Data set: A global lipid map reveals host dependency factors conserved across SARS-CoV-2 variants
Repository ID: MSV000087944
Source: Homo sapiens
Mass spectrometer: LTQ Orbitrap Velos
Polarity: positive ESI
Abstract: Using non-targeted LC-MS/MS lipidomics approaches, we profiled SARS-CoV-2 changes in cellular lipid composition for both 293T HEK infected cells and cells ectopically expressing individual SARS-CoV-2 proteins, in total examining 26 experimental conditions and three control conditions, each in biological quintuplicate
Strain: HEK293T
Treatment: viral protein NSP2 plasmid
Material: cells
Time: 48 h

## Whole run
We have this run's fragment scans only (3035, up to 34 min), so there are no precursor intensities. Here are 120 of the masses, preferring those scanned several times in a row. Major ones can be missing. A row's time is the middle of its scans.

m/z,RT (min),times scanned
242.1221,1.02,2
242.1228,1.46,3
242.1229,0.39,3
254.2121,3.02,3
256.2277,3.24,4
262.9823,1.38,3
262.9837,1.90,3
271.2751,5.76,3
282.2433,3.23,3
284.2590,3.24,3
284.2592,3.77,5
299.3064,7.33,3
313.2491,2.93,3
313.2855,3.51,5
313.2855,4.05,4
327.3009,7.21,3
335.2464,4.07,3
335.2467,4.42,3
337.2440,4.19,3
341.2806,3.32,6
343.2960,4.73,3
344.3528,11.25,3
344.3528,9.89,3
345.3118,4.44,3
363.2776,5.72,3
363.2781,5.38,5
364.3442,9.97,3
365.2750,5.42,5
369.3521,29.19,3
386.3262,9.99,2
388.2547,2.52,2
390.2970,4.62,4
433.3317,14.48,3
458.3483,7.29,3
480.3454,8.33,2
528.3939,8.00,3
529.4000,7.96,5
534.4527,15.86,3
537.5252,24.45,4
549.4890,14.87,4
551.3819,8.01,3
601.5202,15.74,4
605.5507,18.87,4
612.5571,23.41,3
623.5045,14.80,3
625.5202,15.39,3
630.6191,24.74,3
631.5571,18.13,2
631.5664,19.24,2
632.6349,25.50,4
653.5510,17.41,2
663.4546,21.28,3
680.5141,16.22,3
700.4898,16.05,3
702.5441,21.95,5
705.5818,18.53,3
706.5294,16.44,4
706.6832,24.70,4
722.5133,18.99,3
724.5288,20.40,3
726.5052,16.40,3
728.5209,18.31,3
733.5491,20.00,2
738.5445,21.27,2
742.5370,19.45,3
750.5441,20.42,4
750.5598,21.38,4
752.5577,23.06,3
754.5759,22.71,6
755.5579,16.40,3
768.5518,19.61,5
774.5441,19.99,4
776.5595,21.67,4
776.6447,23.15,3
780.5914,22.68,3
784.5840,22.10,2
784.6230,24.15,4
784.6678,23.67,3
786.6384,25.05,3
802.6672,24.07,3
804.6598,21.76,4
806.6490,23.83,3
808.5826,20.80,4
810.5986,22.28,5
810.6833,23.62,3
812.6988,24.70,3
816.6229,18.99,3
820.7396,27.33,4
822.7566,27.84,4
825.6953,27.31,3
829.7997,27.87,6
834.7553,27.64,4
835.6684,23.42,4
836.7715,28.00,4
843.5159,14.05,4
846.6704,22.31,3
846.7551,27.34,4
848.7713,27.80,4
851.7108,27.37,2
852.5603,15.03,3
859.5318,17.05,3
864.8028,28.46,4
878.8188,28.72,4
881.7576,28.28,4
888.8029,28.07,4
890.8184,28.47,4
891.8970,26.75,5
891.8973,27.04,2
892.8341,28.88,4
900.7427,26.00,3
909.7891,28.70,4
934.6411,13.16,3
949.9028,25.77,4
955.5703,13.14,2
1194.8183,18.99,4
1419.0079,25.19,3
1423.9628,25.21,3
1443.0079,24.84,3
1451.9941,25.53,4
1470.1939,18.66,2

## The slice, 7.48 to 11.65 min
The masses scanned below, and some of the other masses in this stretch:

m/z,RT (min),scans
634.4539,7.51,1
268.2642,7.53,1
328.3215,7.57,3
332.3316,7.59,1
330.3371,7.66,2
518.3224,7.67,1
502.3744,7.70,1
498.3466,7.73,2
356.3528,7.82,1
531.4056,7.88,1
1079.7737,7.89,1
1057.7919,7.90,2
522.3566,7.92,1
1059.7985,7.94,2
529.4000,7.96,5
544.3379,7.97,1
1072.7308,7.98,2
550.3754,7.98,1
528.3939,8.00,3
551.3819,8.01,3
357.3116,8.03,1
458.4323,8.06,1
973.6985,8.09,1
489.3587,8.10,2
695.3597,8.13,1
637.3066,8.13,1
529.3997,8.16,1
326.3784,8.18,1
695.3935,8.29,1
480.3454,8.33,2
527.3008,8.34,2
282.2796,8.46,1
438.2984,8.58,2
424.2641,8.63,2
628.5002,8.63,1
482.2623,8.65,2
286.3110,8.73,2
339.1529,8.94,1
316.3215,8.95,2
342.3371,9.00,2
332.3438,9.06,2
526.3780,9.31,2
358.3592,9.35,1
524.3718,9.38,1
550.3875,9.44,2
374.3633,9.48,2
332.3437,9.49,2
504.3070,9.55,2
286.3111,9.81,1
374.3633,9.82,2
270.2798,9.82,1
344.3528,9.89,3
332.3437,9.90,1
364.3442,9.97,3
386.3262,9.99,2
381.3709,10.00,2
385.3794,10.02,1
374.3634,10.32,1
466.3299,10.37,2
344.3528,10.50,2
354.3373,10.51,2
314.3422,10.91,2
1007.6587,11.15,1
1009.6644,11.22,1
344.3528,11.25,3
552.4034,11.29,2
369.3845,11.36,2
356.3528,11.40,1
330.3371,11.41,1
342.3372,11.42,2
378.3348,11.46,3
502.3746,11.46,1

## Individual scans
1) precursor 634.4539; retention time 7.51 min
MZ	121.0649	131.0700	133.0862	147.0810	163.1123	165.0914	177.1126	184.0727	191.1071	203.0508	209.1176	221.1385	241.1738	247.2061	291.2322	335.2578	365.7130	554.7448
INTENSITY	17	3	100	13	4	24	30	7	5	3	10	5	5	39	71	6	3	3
Nonoxynol-9, CCCCCCCCCc1ccc(OCCOCCOCCOCCOCCOCCOCCOCCOCCO)cc1 or a close isomer (C33H60O10, [M+NH4]+). Estimated probability 0.99.
Peak assignments: 121.0649: C8H9O+ | 133.0862: C6H13O3+ | 147.0810: C10H11O+ | 165.0914: C10H13O2+ | 177.1126: C8H17O4+ | 191.1071: C12H15O2+ | 209.1176: C12H17O3+ | 221.1385: C10H21O5+ | 247.2061: C17H27O+ | 291.2322: C19H31O2+ | 335.2578: C21H35O3+
Chance of each structure for C33H60O10 [M+NH4]+: Nonoxynol-9, CCCCCCCCCc1ccc(OCCOCCOCCOCCOCCOCCOCCOCCOCCO)cc1: 0.37 | CCC(C)CC(C)(CC)c1ccc(OCCOCCOCCOCCOCCOCCOCCOCCOCCO)cc1: 0.06 | CCC(C)CCC(CC)c1ccc(OCCOCCOCCOCCOCCOCCOCCOCCOCCO)cc1: 0.05 | CCCCCCC(C)(C)c1ccc(OCCOCCOCCOCCOCCOCCOCCOCCOCCO)cc1: 0.04 | something else: 0.48

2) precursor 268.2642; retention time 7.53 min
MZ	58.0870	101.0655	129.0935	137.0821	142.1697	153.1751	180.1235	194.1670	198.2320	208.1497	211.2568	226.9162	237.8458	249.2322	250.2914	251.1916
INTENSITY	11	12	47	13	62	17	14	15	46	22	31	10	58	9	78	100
Ion formula probably C17H34NO+. A better scan would help confirm this. Much of the strong signal is not assigned to this ion.

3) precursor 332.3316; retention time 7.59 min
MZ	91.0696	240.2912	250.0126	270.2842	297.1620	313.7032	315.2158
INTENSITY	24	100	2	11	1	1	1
Ion formula probably C23H42N+. Much of the strong signal is not assigned to this ion.

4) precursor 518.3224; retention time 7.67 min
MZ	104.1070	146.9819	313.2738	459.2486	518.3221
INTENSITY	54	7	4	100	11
Likely the lipid LPC 16:0 (C24H50NO7P, [M+Na]+). Estimated probability 0.73.
Peak assignments: 104.1070: C5H14NO+ | 146.9819: C2H5NaO4P+ | 459.2486: C21H41NaO7P+ (loss of C3H9N) | 518.3221: C24H50NNaO7P+ (precursor)

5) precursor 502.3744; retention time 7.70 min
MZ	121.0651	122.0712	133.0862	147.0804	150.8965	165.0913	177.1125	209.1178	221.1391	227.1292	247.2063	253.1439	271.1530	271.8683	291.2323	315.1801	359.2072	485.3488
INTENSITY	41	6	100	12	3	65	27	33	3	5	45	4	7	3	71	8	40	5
[M+NH4]+ of C27H48O7; a weak lead is CCCCCCCCCc1ccc(OCCOCCOCCOCCOCCOCCO)cc1 or something close to it. Estimated probability 0.51.
Peak assignments: 121.0651: C8H9O+ | 147.0804: C10H11O+ | 165.0913: C10H13O2+ | 209.1178: C12H17O3+ | 247.2063: C17H27O+ | 315.1801: C16H27O6+ | 359.2072: C18H31O7+ | 485.3488: C27H49O7+ (loss of NH3)
Chance of each structure for C27H48O7 [M+NH4]+: CCCCCCCCCc1ccc(OCCOCCOCCOCCOCCOCCO)cc1: 0.37 | CCCCCCC(C)(C)c1ccc(OCCOCCOCCOCCOCCOCCO)cc1: 0.29 | CCC(C)CCC(CC)c1ccc(OCCOCCOCCOCCOCCOCCO)cc1: 0.04 | something else: 0.30

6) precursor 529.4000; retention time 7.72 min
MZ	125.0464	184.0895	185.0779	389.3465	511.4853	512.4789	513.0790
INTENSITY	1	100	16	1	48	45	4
Ion formula probably C32H53N2O4+. A better scan would help confirm this. Much of the strong signal is not assigned to this ion.

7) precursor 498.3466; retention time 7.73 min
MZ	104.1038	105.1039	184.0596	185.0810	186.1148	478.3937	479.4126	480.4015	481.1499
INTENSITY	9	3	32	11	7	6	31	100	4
Ion formula probably C24H51NO7P+. What was isolated is the M+2 isotope of that ion.

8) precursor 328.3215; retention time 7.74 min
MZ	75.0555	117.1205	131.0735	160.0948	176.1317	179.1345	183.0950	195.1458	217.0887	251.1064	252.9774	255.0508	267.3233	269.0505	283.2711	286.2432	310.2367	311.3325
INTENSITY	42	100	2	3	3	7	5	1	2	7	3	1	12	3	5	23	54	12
Composition C20H42NO2+; not identified further. Much of the strong signal is not assigned to this ion.

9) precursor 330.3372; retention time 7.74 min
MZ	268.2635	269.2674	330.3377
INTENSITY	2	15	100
Composition C20H44NO2+; not identified further. A better scan would help confirm this.

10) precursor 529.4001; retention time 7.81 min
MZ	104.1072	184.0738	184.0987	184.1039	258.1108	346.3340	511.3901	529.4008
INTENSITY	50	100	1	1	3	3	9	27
Formula only (level 4): ion C32H53N2O4+; adduct uncertain.
Peak assignments: 104.1072: C5H14NO+ | 511.3901: C32H51N2O3+ (loss of H2O) | 529.4008: C32H53N2O4+ (precursor)

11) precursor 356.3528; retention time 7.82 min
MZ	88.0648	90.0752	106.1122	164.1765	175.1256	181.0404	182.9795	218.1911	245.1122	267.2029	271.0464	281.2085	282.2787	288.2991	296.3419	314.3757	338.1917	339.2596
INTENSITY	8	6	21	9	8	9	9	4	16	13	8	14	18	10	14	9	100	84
Ion formula probably C22H46NO2+. Much of the strong signal is not assigned to this ion.

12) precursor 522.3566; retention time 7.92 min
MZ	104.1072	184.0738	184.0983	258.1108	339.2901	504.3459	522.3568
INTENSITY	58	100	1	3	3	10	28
LPC 18:1, C26H52NO7P, [M+H]+; lysophosphatidylcholine by its class-specific fragments. Double-bond position and branching are not determined.
Peak assignments: 104.1072: C5H14NO+ | 184.0738: C5H15NO4P+ | 504.3459: C26H51NO6P+ (loss of H2O) | 522.3568: C26H53NO7P+ (precursor)

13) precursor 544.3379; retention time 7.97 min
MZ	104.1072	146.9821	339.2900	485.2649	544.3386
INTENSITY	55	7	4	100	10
Comes out with scan 12, and the two masses fit one molecule, C26H52NO7P, as [M+H]+ there and [M+Na]+ here. That would make the ion C26H52NNaO7P+.
Peak assignments: 104.1072: C5H14NO+ | 146.9821: C2H5NaO4P+ | 339.2900: C21H39O3+ | 485.2649: C23H43NaO7P+ (loss of C3H9N) | 544.3386: C26H52NNaO7P+ (precursor)

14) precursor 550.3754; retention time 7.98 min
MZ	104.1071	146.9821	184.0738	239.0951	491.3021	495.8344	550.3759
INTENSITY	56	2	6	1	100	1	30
Losses from the precursor: C3H9N to 491.3021. Low-mass fragments fit 104.1071 C5H14NO+. Ranked ion formulas (unconfirmed): C31H52NO7+, score 0.33.

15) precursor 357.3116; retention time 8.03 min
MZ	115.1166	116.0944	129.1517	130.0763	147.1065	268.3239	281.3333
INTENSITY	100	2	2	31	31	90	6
Composition C20H41N2O3+; not identified further. A better scan would help confirm this. Much of the strong signal is not assigned to this ion.

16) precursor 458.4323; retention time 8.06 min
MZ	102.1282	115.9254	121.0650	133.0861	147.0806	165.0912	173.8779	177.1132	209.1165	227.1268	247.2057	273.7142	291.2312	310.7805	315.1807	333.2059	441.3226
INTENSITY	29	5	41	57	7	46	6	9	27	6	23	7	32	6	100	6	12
Low-mass fragments fit 133.0861 C6H13O3+, 121.0650 C8H9O+, 102.1282 C6H16N+.

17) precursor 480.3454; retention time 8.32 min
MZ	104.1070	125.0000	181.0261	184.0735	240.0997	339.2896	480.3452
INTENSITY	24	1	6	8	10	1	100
C24H51NO6P+; most likely C24H50NO6P as [M+H]+. No structure assigned. Estimated probability 0.96. Likely class: Glycerophospholipids.
Peak assignments: 104.1070: C5H14NO+ | 125.0000: C2H6O4P+ | 181.0261: C5H10O5P+ | 184.0735: C5H15NO4P+ | 240.0997: C8H19NO5P+ | 339.2896: C21H39O3+ | 480.3452: C24H51NO6P+ (precursor)

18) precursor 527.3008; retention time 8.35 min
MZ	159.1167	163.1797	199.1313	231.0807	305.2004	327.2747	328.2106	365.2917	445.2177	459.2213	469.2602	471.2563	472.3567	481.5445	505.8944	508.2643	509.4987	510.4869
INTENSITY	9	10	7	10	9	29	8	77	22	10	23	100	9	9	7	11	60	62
Ion formula probably C31H43O7+. A better scan would help confirm this.

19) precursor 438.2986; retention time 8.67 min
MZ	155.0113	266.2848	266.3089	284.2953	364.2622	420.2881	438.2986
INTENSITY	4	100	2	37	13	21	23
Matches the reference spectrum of LPE O-16:1: C21H44NO6P, ion [M+H]+.
Peak assignments: 155.0113: C3H8O5P+ | 266.2848: C18H36N+ | 284.2953: C18H38NO+ | 364.2622: C18H39NO4P+ (loss of C3H6O2) | 420.2881: C21H43NO5P+ (loss of H2O) | 438.2986: C21H45NO6P+ (precursor)

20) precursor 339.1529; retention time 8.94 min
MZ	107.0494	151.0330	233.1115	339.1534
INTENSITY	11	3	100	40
C20H23N2OS+; most likely C20H22N2OS as [M+H]+. No structure assigned. Estimated probability 0.99.
Peak assignments: 107.0494: C7H7O+ | 233.1115: C13H17N2S+ | 339.1534: C20H23N2OS+ (precursor)

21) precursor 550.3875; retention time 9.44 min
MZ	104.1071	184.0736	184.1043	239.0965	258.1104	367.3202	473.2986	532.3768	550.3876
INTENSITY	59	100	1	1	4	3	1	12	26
Fragments are those of a lysophosphatidylcholine. Mass fits LPC 20:1, C28H56NO7P, as [M+H]+.
Peak assignments: 104.1071: C5H14NO+ | 184.0736: C5H15NO4P+ | 532.3768: C28H55NO6P+ (loss of H2O) | 550.3876: C28H57NO7P+ (precursor)

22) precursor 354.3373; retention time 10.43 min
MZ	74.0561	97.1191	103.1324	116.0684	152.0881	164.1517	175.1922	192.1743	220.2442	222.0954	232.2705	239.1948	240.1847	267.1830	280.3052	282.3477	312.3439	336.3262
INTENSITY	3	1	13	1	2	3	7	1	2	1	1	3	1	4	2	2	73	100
Composition C22H44NO2+; not identified further. Estimated probability 0.97.
Peak assignments: 336.3262: C22H42NO+ (loss of H2O)

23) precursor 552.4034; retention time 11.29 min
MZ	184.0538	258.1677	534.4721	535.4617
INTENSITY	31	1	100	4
Ion formula probably C28H59NO7P+. A better scan would help confirm this. Much of the strong signal is not assigned to this ion.

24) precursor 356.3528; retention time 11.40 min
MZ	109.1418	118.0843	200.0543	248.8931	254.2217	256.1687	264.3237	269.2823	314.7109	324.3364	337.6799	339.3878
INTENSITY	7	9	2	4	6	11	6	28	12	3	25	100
Composition C22H46NO2+; not identified further. Much of the strong signal is not assigned to this ion.

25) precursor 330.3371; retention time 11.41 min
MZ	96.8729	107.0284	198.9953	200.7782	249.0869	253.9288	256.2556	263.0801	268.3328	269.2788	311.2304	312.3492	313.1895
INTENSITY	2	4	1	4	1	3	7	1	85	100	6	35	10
Ion formula probably C20H44NO2+. Much of the strong signal is not assigned to this ion.

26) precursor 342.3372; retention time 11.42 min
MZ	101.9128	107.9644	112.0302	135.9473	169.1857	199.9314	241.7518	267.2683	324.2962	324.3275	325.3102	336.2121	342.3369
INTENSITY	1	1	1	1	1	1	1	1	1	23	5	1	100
C21H44NO2+; most likely C21H43NO2 as [M+H]+. No structure assigned. Estimated probability 0.96.
Peak assignments: 267.2683: C18H35O+ (loss of C3H9NO) | 324.3275: C21H42NO+ (loss of H2O) | 325.3102: C21H41O2+ (loss of NH3) | 342.3369: C21H44NO2+ (precursor)

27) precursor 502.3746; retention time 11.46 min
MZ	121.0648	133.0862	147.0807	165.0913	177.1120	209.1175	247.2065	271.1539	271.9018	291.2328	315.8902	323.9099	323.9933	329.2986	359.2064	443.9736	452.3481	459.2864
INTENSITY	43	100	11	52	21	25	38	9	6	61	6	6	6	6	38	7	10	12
[M+NH4]+ of C27H48O7; a weak lead is CCCCCCCCCc1ccc(OCCOCCOCCOCCOCCOCCO)cc1 or something close to it. Estimated probability 0.51.
Peak assignments: 121.0648: C8H9O+ | 147.0807: C10H11O+ | 165.0913: C10H13O2+ | 209.1175: C12H17O3+ | 247.2065: C17H27O+ | 271.1539: C14H23O5+ | 359.2064: C18H31O7+
Chance of each structure for C27H48O7 [M+NH4]+: CCCCCCCCCc1ccc(OCCOCCOCCOCCOCCOCCO)cc1: 0.37 | CCCCCCC(C)(C)c1ccc(OCCOCCOCCOCCOCCOCCO)cc1: 0.29 | CCC(C)CCC(CC)c1ccc(OCCOCCOCCOCCOCCOCCO)cc1: 0.04 | something else: 0.30

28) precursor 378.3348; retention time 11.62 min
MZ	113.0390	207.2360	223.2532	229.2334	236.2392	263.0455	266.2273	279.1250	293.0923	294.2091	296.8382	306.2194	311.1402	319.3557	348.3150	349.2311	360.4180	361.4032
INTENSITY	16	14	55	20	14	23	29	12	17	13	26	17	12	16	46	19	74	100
Ion formula probably C22H45NNaO2+. This ion alone may not settle the call. Much of the strong signal is not assigned to this ion.

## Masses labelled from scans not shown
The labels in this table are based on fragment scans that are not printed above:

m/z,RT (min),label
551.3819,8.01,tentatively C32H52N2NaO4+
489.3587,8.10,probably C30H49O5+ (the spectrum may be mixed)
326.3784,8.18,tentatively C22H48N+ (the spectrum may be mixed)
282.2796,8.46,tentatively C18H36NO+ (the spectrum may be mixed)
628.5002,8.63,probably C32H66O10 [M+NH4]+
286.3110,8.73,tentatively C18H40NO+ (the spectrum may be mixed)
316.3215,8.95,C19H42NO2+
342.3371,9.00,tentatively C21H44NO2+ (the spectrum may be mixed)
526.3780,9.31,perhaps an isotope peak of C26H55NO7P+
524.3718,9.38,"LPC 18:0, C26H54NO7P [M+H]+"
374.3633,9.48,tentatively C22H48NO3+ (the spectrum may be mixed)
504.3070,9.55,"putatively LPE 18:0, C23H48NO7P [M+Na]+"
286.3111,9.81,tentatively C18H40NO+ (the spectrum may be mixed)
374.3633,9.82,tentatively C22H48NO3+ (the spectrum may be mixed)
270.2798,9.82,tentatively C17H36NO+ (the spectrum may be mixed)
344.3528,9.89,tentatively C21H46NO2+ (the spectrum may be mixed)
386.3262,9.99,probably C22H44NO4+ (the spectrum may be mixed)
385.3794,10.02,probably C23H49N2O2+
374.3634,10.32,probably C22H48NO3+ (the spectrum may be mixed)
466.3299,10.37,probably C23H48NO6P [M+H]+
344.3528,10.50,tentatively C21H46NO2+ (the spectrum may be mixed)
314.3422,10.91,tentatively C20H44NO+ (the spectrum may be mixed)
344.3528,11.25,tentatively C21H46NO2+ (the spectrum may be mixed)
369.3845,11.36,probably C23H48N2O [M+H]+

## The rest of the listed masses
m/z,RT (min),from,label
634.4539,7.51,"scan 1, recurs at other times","Nonoxynol-9 or an isomer, C33H60O10 [M+NH4]+, usually a lab contaminant (perhaps background, or a peak's tail)"
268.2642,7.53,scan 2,tentatively C17H34NO+ (the spectrum may be mixed)
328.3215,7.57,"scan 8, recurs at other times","probably C20H42NO2+ (the spectrum may be mixed) (perhaps background, or a peak's tail)"
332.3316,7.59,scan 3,tentatively C23H42N+ (the spectrum may be mixed)
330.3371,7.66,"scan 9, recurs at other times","probably C20H44NO2+ (perhaps background, or a peak's tail)"
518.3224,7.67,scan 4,"likely LPC 16:0, C24H50NO7P [M+Na]+"
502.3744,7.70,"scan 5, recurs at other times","tentatively CCCCCCCCCc1ccc(OCCOCCOCCOCCOCCOCCO)cc1 or an isomer, C27H48O7 [M+NH4]+, usually a lab contaminant (perhaps background, or a peak's tail)"
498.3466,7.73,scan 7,perhaps an isotope peak of C24H51NO7P+
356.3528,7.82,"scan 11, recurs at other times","tentatively C22H46NO2+ (the spectrum may be mixed) (perhaps background, or a peak's tail)"
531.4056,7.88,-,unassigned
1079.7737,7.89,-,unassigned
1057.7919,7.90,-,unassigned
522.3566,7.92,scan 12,"LPC 18:1, C26H52NO7P [M+H]+"
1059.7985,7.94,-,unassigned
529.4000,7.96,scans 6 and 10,tentatively C32H53N2O4+ (the spectrum may be mixed)
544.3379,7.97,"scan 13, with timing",probably [M+Na]+ of the molecule that gives 522.3566 (LPC 18:1)
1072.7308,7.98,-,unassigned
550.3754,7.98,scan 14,unassigned
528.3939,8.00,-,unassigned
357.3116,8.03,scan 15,probably C20H41N2O3+ (the spectrum may be mixed)
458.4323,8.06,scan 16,unassigned
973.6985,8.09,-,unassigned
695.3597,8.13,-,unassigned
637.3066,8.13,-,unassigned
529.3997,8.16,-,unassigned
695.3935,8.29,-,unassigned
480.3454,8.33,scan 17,probably C24H50NO6P [M+H]+
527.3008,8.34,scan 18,tentatively C31H43O7+
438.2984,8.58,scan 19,"putatively LPE O-16:1, C21H44NO6P [M+H]+"
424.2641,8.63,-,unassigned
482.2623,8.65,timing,probably [M+2Na-H]+ of the molecule that gives 438.2984 (putatively LPE O-16:1)
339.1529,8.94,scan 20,probably C20H22N2OS [M+H]+
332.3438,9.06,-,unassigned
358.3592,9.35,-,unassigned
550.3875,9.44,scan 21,"LPC 20:1, C28H56NO7P [M+H]+"
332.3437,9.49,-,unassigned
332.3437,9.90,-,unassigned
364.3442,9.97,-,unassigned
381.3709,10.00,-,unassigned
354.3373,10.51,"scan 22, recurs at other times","C22H44NO2+ (perhaps background, or a peak's tail)"
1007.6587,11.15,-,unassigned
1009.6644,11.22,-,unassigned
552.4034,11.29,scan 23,tentatively C28H59NO7P+ (the spectrum may be mixed)
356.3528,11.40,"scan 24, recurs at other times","probably C22H46NO2+ (the spectrum may be mixed) (perhaps background, or a peak's tail)"
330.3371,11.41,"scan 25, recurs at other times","tentatively C20H44NO2+ (the spectrum may be mixed) (perhaps background, or a peak's tail)"
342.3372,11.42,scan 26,probably C21H43NO2 [M+H]+
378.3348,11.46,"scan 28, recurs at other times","tentatively C22H45NNaO2+ (the spectrum may be mixed) (perhaps background, or a peak's tail)"
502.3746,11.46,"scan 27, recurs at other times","tentatively CCCCCCCCCc1ccc(OCCOCCOCCOCCOCCOCCO)cc1 or an isomer, C27H48O7 [M+NH4]+, usually a lab contaminant (perhaps background, or a peak's tail)"

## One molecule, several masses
- At 7.92 min, 2 masses probably come from one molecule, LPC 18:1 (C26H52NO7P): 522.3566 [M+H]+ and 544.3379 [M+Na]+.
- At 8.58 min, 2 masses probably come from one molecule, putatively LPE O-16:1 (C21H44NO6P): 438.2984 [M+H]+ and 482.2623 [M+2Na-H]+.